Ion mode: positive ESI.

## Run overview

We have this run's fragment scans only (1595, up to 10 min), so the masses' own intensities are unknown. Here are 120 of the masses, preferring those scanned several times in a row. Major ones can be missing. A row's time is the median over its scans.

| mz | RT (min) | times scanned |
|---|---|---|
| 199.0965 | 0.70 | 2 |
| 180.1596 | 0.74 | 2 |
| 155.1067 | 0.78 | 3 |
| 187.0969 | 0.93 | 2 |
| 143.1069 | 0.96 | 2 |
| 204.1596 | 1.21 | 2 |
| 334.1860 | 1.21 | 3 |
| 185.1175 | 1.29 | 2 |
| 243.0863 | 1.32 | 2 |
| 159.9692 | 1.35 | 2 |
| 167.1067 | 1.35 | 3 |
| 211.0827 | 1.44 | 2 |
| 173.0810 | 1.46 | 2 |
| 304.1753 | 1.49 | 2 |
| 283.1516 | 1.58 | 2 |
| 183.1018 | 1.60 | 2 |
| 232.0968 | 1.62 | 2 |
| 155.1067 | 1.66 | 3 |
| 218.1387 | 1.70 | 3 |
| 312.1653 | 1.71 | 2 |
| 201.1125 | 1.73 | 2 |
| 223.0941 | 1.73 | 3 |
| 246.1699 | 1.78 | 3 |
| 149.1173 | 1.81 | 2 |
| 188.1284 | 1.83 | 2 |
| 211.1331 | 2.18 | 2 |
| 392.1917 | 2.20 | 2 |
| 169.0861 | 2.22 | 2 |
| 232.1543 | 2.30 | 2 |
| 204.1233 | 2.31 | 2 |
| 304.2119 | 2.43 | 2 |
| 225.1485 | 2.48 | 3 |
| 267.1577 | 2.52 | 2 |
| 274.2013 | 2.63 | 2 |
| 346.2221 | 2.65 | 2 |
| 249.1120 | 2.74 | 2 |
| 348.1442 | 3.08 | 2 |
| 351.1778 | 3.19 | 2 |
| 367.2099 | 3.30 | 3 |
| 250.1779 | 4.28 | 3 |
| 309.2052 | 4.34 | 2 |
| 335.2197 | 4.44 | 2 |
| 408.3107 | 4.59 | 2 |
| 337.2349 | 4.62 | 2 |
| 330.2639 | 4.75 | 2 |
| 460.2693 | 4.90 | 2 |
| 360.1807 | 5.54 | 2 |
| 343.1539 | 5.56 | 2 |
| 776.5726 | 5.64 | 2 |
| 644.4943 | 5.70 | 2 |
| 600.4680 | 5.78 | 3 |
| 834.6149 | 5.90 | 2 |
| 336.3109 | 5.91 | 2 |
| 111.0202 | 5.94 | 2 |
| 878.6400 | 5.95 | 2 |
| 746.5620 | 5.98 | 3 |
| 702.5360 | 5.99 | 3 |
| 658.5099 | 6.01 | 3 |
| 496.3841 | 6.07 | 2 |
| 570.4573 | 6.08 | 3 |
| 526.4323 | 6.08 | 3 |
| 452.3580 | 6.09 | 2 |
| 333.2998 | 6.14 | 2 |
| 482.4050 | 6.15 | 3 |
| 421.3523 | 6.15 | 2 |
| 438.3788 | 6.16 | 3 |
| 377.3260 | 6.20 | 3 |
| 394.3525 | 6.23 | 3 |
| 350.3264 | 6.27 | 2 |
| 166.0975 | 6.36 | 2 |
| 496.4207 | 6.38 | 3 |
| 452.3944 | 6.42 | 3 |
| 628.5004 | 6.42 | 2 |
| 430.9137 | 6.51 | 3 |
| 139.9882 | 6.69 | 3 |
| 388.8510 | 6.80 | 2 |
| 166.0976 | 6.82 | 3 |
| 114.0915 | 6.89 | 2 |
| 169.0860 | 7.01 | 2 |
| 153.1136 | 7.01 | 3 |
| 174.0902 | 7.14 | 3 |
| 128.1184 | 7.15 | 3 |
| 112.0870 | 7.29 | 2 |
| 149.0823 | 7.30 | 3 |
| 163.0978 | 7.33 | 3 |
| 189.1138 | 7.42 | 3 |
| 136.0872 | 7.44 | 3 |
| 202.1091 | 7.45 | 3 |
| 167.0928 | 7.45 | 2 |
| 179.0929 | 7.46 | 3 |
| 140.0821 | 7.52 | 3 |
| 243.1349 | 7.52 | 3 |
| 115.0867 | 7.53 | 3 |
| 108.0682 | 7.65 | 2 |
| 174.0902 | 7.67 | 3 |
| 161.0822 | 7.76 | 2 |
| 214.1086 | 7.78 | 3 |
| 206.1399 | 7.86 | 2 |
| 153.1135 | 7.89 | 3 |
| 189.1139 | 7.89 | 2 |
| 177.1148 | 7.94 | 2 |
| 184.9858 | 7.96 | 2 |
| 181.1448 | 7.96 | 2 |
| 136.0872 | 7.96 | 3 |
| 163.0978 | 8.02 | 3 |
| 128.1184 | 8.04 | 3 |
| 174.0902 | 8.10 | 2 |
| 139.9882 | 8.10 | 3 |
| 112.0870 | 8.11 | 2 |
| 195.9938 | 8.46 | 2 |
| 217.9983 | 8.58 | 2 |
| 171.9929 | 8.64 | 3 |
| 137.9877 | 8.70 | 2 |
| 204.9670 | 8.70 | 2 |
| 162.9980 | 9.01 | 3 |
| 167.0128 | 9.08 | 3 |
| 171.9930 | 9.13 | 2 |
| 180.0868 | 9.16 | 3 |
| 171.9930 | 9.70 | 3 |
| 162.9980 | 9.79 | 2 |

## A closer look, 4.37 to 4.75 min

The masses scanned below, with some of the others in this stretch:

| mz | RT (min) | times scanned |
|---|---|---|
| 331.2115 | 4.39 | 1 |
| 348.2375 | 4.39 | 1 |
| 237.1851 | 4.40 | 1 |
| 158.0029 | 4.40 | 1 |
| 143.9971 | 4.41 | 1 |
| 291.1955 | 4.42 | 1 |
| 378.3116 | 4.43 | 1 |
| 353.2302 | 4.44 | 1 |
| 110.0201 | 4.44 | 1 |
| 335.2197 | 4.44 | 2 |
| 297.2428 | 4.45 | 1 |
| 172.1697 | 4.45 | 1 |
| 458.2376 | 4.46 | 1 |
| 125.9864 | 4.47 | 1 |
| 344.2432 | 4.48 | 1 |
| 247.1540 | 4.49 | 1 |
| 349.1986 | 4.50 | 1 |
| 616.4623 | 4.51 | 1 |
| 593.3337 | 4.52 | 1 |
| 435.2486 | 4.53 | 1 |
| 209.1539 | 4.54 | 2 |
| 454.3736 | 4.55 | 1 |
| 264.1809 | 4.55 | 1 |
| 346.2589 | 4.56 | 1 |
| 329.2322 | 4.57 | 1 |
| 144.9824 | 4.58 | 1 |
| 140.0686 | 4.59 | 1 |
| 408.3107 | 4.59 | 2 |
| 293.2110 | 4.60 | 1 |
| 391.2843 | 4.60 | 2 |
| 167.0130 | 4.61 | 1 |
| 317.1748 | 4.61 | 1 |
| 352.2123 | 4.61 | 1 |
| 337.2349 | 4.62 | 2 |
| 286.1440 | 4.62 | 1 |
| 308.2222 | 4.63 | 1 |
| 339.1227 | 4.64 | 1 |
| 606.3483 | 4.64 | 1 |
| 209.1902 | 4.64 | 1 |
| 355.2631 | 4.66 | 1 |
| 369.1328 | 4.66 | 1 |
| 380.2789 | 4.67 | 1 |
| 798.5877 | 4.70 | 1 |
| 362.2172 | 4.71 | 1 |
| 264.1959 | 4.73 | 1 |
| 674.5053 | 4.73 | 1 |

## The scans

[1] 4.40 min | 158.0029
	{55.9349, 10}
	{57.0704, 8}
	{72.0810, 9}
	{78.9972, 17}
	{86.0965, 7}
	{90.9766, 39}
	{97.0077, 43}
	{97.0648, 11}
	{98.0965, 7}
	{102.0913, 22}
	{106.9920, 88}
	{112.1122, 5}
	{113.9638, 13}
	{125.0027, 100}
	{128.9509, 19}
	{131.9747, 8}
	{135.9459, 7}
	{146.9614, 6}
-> Not annotated.

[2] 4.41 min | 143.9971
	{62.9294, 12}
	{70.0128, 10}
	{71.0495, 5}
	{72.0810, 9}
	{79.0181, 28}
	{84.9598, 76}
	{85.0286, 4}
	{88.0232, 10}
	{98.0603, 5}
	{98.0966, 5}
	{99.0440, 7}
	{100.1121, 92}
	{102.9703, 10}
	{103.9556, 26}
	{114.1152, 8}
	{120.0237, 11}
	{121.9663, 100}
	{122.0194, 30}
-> Low-mass fragments fit 79.0181 C5H3O+.

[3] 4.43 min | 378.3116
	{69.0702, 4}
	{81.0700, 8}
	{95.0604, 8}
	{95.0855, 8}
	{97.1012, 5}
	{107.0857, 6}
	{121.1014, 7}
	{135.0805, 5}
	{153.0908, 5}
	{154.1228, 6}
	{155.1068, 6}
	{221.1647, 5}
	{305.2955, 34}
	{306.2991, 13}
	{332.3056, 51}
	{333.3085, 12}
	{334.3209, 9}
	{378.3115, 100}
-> Likely formula C22H39N3O2 ([M+H]+, ion C22H40N3O2+).
Peak assignments:
- 69.0702 C5H9+
- 81.0700 C6H9+
- 95.0604 C5H7N2+
- 95.0855 C7H11+
- 97.1012 C7H13+
- 107.0857 C8H11+
- 121.1014 C9H13+
- 135.0805 C9H11O+
- 153.0908 C9H13O2+
- 154.1228 C9H16NO+
- 155.1068 C9H15O2+
- 221.1647 C13H21N2O+
- 305.2955 C20H37N2+ (loss of C2H3NO2)
- 332.3056 C21H38N3+ (loss of CH2O2)
- 334.3209 C21H40N3+ (loss of CO2)
- 378.3115 C22H40N3O2+ precursor

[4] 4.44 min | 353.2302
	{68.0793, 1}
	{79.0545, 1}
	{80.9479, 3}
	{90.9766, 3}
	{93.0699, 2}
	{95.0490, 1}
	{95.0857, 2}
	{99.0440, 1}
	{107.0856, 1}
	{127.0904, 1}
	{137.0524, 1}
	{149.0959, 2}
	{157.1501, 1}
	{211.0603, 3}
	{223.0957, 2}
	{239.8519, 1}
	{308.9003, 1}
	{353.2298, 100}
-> Tentative composition C18H34NaO5+. A better scan would help confirm this.

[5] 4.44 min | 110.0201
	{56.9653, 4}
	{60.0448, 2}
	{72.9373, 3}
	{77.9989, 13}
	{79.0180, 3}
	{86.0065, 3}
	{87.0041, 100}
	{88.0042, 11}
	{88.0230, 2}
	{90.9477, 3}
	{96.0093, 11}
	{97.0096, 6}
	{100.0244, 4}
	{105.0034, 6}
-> Likely inorganic or metal-containing ion. A better scan would help confirm this.

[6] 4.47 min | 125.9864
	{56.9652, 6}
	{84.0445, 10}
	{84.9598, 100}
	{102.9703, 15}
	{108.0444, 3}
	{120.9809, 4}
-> Reads as calcium adduct ion (CaC3H4NO2+).

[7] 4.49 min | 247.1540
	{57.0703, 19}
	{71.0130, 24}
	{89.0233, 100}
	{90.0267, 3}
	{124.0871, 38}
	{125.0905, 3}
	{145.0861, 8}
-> Tentatively dibutyl (s)-malate, CCCCOC(=O)CC(O)C(=O)OCCCC (C12H22O5, [M+H]+).
Candidates for C12H22O5 [M+H]+, with the chance of each:
- dibutyl (s)-malate, CCCCOC(=O)CC(O)C(=O)OCCCC (67%)
- other (33%)
Peak assignments:
- 57.0703 C4H9+
- 71.0130 C3H3O2+
- 89.0233 C3H5O3+
- 145.0861 C7H13O3+

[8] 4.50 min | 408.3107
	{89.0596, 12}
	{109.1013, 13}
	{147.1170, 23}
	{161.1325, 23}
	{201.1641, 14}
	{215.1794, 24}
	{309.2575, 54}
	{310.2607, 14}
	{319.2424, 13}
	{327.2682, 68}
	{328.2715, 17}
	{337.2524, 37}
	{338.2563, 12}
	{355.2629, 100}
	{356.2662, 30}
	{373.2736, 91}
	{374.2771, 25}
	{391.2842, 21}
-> Tentatively 12-Ketolithocholic acid, CC(CCC(=O)O)C1CCC2C3CCC4CC(O)CCC4(C)C3CC(=O)C12C (C24H38O4, [M+NH4]+).
Candidates for C24H38O4 [M+NH4]+, with the chance of each:
- 12-Ketolithocholic acid, CC(CCC(=O)O)C1CCC2C3CCC4CC(O)CCC4(C)C3CC(=O)C12C (56%)
- 7beta-Hydroxy-12-oxo-5beta-cholan-24-oic Acid, CC(CCC(=O)O)C1CCC2C3C(O)CC4CCCCC4(C)C3CC(=O)C12C (7%)
- 3a,7k-chenodeoxy-cholic-acid, CC(CCC(=O)O)C1CCC2C3C(=O)CC4CC(O)CCC4(C)C3CCC12C (6%)
- other (31%)
Peak assignments:
- 109.1013 C8H13+
- 147.1170 C11H15+
- 161.1325 C12H17+
- 201.1641 C15H21+
- 215.1794 C16H23+
- 309.2575 C23H33+
- 319.2424 C24H31+
- 327.2682 C23H35O+
- 337.2524 C24H33O+
- 355.2629 C24H35O2+ (loss of 2 H2O + NH3)
- 373.2736 C24H37O3+ (loss of H2O + NH3)
- 391.2842 C24H39O4+ (loss of NH3)

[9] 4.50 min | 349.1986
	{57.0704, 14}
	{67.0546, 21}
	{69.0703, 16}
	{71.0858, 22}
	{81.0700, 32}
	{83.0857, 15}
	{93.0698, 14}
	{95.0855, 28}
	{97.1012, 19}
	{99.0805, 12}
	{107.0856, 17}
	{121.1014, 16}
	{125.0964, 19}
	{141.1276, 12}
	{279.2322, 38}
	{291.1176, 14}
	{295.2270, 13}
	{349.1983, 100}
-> Tentative composition C18H30NaO5+.
Peak assignments:
- 57.0704 C4H9+
- 67.0546 C5H7+
- 69.0703 C5H9+
- 71.0858 C5H11+
- 81.0700 C6H9+
- 83.0857 C6H11+
- 93.0698 C7H9+
- 95.0855 C7H11+
- 97.1012 C7H13+
- 99.0805 C6H11O+
- 107.0856 C8H11+
- 121.1014 C9H13+
- 125.0964 C8H13O+
- 141.1276 C9H17O+
- 349.1983 C18H30NaO5+ precursor

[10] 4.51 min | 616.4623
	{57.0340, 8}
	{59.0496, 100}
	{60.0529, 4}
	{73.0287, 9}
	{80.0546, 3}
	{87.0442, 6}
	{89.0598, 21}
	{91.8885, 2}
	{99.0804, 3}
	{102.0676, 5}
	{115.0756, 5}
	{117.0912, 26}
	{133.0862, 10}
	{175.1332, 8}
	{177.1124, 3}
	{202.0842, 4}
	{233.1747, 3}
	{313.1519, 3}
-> Likely PPG (10), CC(O)COC(C)COC(C)COC(C)COC(C)COC(C)COC(C)COC(C)COC(C)COC(C)CO (C30H62O11, [M+NH4]+).
Candidates for C30H62O11 [M+NH4]+, with the chance of each:
- PPG (10), CC(O)COC(C)COC(C)COC(C)COC(C)COC(C)COC(C)COC(C)COC(C)COC(C)CO (77%)
- CC(O)COC(C)COC(C)COC(C)COC(C)COCC(C)OCC(C)OCC(C)OCC(C)OCC(C)O (6%)
- other (17%)
Peak assignments:
- 57.0340 C3H5O+
- 59.0496 C3H7O+
- 73.0287 C3H5O2+
- 87.0442 C4H7O2+
- 89.0598 C4H9O2+ from *COC(C)CO
- 115.0756 C6H11O2+
- 117.0912 C6H13O2+
- 133.0862 C6H13O3+
- 175.1332 C9H19O3+

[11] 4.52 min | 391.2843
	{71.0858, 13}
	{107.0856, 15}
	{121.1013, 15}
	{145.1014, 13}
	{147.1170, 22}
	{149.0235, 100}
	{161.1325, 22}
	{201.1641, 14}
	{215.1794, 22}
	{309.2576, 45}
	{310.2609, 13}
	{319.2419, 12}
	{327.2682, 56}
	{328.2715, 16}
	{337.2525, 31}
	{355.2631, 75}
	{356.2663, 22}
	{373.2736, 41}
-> The ion is C24H39O4+.
Peak assignments:
- 71.0858 C5H11+
- 107.0856 C8H11+
- 121.1013 C9H13+
- 145.1014 C11H13+
- 147.1170 C11H15+
- 149.0235 C8H5O3+
- 161.1325 C12H17+
- 201.1641 C15H21+
- 215.1794 C16H23+
- 309.2576 C23H33+
- 319.2419 C24H31+
- 327.2682 C23H35O+ (loss of CH2O2 + H2O)
- 337.2525 C24H33O+ (loss of 3 H2O)
- 355.2631 C24H35O2+ (loss of 2 H2O)
- 373.2736 C24H37O3+ (loss of H2O)

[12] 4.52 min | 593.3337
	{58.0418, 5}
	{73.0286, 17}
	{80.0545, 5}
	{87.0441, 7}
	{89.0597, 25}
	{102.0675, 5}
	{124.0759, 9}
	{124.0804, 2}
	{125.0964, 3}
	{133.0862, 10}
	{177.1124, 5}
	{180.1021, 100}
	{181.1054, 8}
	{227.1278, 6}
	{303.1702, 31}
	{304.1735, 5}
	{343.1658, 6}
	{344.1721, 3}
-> Tentative composition C33H45N4O6+. The call may need more than this one scan.
Candidates for C33H44N4O6 [M+H]+, with the chance of each:
- Urobilinogen, CCC1=C(C)C(Cc2[nH]c(Cc3[nH]c(CC4NC(=O)C(C)=C4CC)c(C)c3CCC(=O)O)c(CCC(=O)O)c2C)NC1=O (21%)
- other (79%)
Peak assignments:
- 73.0286 C3H5O2+
- 87.0441 C4H7O2+
- 124.0759 C7H10NO+
- 180.1021 C10H14NO2+
- 227.1278 C12H19O4+
- 303.1702 C17H23N2O3+
- 343.1658 C19H23N2O4+

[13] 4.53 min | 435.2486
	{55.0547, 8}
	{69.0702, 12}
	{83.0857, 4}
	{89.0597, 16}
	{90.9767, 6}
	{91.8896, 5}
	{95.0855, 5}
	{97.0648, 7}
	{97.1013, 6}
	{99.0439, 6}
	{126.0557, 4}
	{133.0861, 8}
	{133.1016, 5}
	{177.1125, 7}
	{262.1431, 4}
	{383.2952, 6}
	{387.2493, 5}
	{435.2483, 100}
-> Comes out with scan 8, and together they fit one molecule, C24H38O4, as [M+NH4]+ there and [M+2Na-H]+ here. Going by this scan only: Tentative formulas, best first: C23H35N2O6+ 0.28. Low-mass fragments fit 133.1016 C10H13+, 133.0861 C6H13O3+, 99.0439 C5H7O2+, 97.1013 C7H13+, 97.0648 C6H9O+, 95.0855 C7H11+, 89.0597 C4H9O2+, 83.0857 C6H11+, 69.0702 C5H9+, 55.0547 C4H7+.

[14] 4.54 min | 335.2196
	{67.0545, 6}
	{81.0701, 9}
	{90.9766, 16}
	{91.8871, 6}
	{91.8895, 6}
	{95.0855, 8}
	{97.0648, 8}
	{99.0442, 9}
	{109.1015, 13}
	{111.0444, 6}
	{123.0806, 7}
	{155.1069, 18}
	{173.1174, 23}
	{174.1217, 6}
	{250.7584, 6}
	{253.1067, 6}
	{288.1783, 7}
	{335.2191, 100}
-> Tentative composition C18H32NaO4+. A better scan would help confirm this.
Peak assignments:
- 67.0545 C5H7+
- 81.0701 C6H9+
- 95.0855 C7H11+
- 97.0648 C6H9O+
- 99.0442 C5H7O2+
- 109.1015 C8H13+
- 111.0444 C6H7O2+
- 123.0806 C8H11O+
- 155.1069 C9H15O2+
- 173.1174 C9H17O3+
- 335.2191 C18H32NaO4+ precursor

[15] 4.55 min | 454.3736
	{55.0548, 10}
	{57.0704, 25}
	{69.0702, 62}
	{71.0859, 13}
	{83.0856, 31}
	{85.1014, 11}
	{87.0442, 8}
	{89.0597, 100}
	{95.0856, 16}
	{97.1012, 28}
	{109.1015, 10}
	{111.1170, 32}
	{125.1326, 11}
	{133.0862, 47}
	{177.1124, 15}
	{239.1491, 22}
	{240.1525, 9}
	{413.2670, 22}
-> Likely formula C23H48O7 ([M+NH4]+, ion C23H52NO7+).
Peak assignments:
- 55.0548 C4H7+
- 57.0704 C4H9+
- 69.0702 C5H9+
- 71.0859 C5H11+
- 83.0856 C6H11+
- 85.1014 C6H13+
- 87.0442 C4H7O2+
- 89.0597 C4H9O2+
- 95.0856 C7H11+
- 97.1012 C7H13+
- 109.1015 C8H13+
- 111.1170 C8H15+
- 125.1326 C9H17+
- 133.0862 C6H13O3+
- 177.1124 C8H17O4+
- 239.1491 C10H23O6+

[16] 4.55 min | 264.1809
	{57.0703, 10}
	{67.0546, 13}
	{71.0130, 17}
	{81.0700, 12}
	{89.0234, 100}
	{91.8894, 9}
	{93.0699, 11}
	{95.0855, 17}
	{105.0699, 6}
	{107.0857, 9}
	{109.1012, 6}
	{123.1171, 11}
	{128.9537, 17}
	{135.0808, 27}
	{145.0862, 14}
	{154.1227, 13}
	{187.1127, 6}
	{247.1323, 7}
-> Appears at about the same time as scan 7, and the two masses fit one molecule, C12H22O5, as [M+H]+ there and [M+NH4]+ here. Tentatively dibutyl (s)-malate, CCCCOC(=O)CC(O)C(=O)OCCCC (C12H22O5, [M+NH4]+). A better scan would help confirm this.
Candidates for C12H22O5 [M+NH4]+, with the chance of each:
- dibutyl (s)-malate, CCCCOC(=O)CC(O)C(=O)OCCCC (64%)
- other (36%)
Peak assignments:
- 57.0703 C4H9+
- 67.0546 C5H7+
- 71.0130 C3H3O2+
- 81.0700 C6H9+
- 89.0234 C3H5O3+
- 93.0699 C7H9+
- 95.0855 C7H11+
- 105.0699 C8H9+
- 107.0857 C8H11+
- 109.1012 C8H13+
- 123.1171 C9H15+
- 135.0808 C9H11O+
- 145.0862 C7H13O3+
- 154.1227 C9H16NO+

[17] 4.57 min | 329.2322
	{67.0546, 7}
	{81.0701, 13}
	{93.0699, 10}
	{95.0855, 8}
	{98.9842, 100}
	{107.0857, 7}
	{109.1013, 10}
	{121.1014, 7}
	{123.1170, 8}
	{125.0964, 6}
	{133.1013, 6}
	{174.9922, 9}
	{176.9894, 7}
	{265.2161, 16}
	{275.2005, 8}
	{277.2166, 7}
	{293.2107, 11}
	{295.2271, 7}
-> Tentative composition C18H33O5+. Some main peaks are unassigned, so the spectrum may be mixed.

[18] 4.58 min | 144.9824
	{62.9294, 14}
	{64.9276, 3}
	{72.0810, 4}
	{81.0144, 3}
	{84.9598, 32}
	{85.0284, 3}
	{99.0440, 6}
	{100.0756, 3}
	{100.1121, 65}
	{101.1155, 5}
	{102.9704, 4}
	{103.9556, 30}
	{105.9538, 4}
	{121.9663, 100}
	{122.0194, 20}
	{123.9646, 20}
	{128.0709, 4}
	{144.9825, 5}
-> Likely inorganic or metal-containing ion. A better scan would help confirm this.

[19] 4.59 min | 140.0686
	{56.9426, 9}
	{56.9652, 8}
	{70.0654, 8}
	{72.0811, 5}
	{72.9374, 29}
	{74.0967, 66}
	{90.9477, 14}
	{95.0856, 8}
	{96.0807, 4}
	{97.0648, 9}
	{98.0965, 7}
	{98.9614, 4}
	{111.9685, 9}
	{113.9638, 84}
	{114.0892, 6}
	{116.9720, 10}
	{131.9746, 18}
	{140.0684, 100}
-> Low-mass fragments fit 72.0811 C4H10N+, 70.0654 C4H8N+.

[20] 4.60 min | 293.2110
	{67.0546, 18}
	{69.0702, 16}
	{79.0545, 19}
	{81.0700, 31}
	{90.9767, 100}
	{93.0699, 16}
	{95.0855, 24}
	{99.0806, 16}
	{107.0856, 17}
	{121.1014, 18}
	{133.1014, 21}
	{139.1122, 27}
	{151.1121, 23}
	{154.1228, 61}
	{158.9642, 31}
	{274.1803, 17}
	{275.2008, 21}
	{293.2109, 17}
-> The ion is C18H29O3+.
Peak assignments:
- 67.0546 C5H7+
- 69.0702 C5H9+
- 79.0545 C6H7+
- 81.0700 C6H9+
- 93.0699 C7H9+
- 95.0855 C7H11+
- 99.0806 C6H11O+
- 107.0856 C8H11+
- 121.1014 C9H13+
- 133.1014 C10H13+
- 139.1122 C9H15O+
- 151.1121 C10H15O+
- 275.2008 C18H27O2+ (loss of H2O)
- 293.2109 C18H29O3+ precursor

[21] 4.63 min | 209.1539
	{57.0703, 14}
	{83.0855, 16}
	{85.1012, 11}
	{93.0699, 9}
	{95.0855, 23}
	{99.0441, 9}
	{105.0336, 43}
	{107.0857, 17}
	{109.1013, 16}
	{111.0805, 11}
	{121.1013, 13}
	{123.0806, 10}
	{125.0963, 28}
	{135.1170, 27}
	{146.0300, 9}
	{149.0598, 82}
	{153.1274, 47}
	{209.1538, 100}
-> Tentative composition C13H21O2+.
Peak assignments:
- 57.0703 C4H9+
- 83.0855 C6H11+
- 85.1012 C6H13+
- 93.0699 C7H9+
- 95.0855 C7H11+
- 99.0441 C5H7O2+
- 105.0336 C7H5O+
- 107.0857 C8H11+
- 109.1013 C8H13+
- 111.0805 C7H11O+ (loss of C6H10O)
- 121.1013 C9H13+ (loss of C4H8O2)
- 123.0806 C8H11O+ (loss of C5H10O)
- 125.0963 C8H13O+ (loss of C5H8O)
- 135.1170 C10H15+ (loss of C3H6O2)
- 153.1274 C10H17O+ (loss of C3H4O)
- 209.1538 C13H21O2+ precursor

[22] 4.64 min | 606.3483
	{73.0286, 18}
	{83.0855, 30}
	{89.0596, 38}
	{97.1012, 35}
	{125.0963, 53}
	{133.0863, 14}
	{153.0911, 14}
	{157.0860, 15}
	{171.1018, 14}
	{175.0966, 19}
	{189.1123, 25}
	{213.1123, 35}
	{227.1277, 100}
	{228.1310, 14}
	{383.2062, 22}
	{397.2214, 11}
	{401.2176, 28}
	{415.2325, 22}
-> Tentative composition C29H52NO12+.
Peak assignments:
- 73.0286 C3H5O2+
- 83.0855 C6H11+
- 89.0596 C4H9O2+
- 97.1012 C7H13+
- 125.0963 C8H13O+
- 133.0863 C6H13O3+
- 153.0911 C9H13O2+
- 157.0860 C8H13O3+
- 171.1018 C9H15O3+
- 175.0966 C8H15O4+
- 189.1123 C9H17O4+
- 213.1123 C11H17O4+
- 227.1277 C12H19O4+
- 383.2062 C20H31O7+
- 397.2214 C21H33O7+
- 401.2176 C20H33O8+
- 415.2325 C21H35O8+

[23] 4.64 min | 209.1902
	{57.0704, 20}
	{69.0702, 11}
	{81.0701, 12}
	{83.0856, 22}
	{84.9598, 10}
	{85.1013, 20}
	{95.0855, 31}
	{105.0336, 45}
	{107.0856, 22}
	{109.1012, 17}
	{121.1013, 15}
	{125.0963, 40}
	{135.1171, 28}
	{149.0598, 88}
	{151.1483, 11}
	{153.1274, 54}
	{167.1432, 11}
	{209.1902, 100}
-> The ion is C14H25O+.
Peak assignments:
- 57.0704 C4H9+
- 69.0702 C5H9+
- 81.0701 C6H9+
- 83.0856 C6H11+
- 85.1013 C6H13+
- 95.0855 C7H11+
- 107.0856 C8H11+
- 109.1012 C8H13+
- 121.1013 C9H13+ (loss of C5H12O)
- 125.0963 C8H13O+ (loss of C6H12)
- 135.1171 C10H15+ (loss of C4H10O)
- 151.1483 C11H19+ (loss of C3H6O)
- 153.1274 C10H17O+ (loss of C4H8)
- 167.1432 C11H19O+ (loss of C3H6)
- 209.1902 C14H25O+ precursor

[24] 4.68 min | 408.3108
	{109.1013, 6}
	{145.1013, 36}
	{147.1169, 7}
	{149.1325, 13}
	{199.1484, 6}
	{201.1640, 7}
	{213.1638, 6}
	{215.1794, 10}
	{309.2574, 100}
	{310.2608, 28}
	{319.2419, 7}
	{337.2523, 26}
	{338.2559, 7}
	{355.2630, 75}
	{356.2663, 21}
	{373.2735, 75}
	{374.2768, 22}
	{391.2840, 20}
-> Formula C24H38O4, ion [M+NH4]+. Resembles 12-Ketolithocholic acid (CC(CCC(=O)O)C1CCC2C3CCC4CC(O)CCC4(C)C3CC(=O)C12C) but not peak for peak; possibly an isomer.
Peak assignments:
- 109.1013 C8H13+
- 145.1013 C11H13+
- 147.1169 C11H15+
- 149.1325 C11H17+
- 199.1484 C15H19+
- 201.1640 C15H21+
- 213.1638 C16H21+
- 215.1794 C16H23+
- 309.2574 C23H33+
- 337.2523 C24H33O+
- 355.2630 C24H35O2+ (loss of 2 H2O + NH3)
- 373.2735 C24H37O3+ (loss of H2O + NH3)
- 391.2840 C24H39O4+ (loss of NH3)

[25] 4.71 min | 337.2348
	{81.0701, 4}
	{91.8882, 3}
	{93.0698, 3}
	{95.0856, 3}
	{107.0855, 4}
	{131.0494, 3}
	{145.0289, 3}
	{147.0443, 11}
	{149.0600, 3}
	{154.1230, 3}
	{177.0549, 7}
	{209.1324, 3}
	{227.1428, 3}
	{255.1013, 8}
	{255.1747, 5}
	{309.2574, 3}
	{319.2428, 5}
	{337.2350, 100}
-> Tentative composition C18H34NaO4+. A better scan would help confirm this.

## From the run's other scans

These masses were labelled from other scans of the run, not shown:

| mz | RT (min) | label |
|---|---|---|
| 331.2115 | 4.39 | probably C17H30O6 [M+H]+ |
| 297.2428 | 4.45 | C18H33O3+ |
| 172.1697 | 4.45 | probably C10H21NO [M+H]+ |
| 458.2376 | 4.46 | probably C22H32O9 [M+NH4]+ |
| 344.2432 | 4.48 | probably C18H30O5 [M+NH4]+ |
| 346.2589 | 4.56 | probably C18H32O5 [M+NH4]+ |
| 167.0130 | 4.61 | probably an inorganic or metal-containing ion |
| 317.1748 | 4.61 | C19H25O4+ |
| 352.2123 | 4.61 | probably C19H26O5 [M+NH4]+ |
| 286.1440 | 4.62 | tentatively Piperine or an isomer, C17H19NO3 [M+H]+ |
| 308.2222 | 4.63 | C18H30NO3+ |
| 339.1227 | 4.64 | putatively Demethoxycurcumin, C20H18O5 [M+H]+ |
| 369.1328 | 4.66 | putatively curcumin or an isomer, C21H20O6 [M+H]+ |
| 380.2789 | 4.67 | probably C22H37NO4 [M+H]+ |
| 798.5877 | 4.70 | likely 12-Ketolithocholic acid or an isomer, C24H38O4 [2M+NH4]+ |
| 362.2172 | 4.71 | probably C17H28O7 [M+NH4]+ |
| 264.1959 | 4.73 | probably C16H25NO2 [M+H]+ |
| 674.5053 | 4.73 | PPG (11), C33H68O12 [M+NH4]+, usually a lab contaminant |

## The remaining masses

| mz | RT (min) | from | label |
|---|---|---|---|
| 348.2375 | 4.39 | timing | probably [M+NH4]+ of the molecule that gives 331.2115 (C17H30O6) |
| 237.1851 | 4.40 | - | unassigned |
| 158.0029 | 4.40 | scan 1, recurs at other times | unassigned (perhaps background, or a peak's tail) |
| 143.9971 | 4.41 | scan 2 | unassigned |
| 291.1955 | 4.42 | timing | probably [M+H-2H2O]+ of the molecule that gives 344.2432 (C18H30O5) |
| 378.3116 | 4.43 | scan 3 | probably C22H39N3O2 [M+H]+ |
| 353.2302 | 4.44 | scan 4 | tentatively C18H34NaO5+ |
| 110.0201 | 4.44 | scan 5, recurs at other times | probably an inorganic or metal-containing ion (perhaps background, or a peak's tail) |
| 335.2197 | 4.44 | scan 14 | tentatively C18H32NaO4+ |
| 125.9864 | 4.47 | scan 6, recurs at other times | probably a calcium adduct ion (perhaps background, or a peak's tail) |
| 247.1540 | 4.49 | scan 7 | tentatively dibutyl (s)-malate, C12H22O5 [M+H]+, usually a lab contaminant |
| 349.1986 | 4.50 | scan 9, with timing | probably [M+Na]+ of the molecule that gives 344.2432 (C18H30O5) |
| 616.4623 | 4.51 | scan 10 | likely PPG (10), C30H62O11 [M+NH4]+, usually a lab contaminant |
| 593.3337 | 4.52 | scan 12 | tentatively C33H45N4O6+ |
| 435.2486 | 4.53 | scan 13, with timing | probably [M+2Na-H]+ of the molecule that gives 408.3107 (tentatively 12-Ketolithocholic acid) |
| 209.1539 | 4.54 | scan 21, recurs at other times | tentatively C13H21O2+ (perhaps background, or a peak's tail) |
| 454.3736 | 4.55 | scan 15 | probably C23H48O7 [M+NH4]+ |
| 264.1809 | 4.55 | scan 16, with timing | probably [M+NH4]+ of the molecule that gives 247.1540 (tentatively dibutyl (s)-malate), usually a lab contaminant |
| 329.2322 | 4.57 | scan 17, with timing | probably [M+H]+ of the molecule that gives 346.2589 (C18H32O5) |
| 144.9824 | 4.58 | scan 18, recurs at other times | probably an inorganic or metal-containing ion (perhaps background, or a peak's tail) |
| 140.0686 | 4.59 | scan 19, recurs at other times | unassigned (perhaps background, or a peak's tail) |
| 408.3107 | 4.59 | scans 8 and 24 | tentatively 12-Ketolithocholic acid, C24H38O4 [M+NH4]+ |
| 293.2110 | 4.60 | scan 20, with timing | probably [M+H-2H2O]+ of the molecule that gives 346.2589 (C18H32O5) |
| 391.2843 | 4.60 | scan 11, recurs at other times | C24H39O4+ (perhaps background, or a peak's tail) |
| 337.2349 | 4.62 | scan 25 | tentatively C18H34NaO4+ |
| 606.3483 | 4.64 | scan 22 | tentatively C29H52NO12+ |
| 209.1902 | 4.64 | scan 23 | C14H25O+ |
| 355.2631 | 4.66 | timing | probably [M+H-2H2O]+ of the molecule that gives 798.5877 (likely 12-Ketolithocholic acid or an isomer) |

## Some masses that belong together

- At 4.39 min, 2 masses probably come from one molecule, C17H30O6: 331.2115 [M+H]+ and 348.2375 [M+NH4]+.
- At 4.48 min, 3 masses probably come from one molecule, C18H30O5: 344.2432 [M+NH4]+, 349.1986 [M+Na]+ and 291.1955 [M+H-2H2O]+.
- At 4.49 min, 2 masses probably come from one molecule, tentatively dibutyl (s)-malate (C12H22O5), usually a lab contaminant: 247.1540 [M+H]+ and 264.1809 [M+NH4]+.
- At 4.56 min, 3 masses probably come from one molecule, C18H32O5: 346.2589 [M+NH4]+, 329.2322 [M+H]+ and 293.2110 [M+H-2H2O]+.
- At 4.59 min, 2 masses probably come from one molecule, tentatively 12-Ketolithocholic acid (C24H38O4): 408.3107 [M+NH4]+ and 435.2486 [M+2Na-H]+.
- At 4.70 min, 2 masses probably come from one molecule, likely 12-Ketolithocholic acid or an isomer (C24H38O4): 798.5877 [2M+NH4]+ and 355.2631 [M+H-2H2O]+.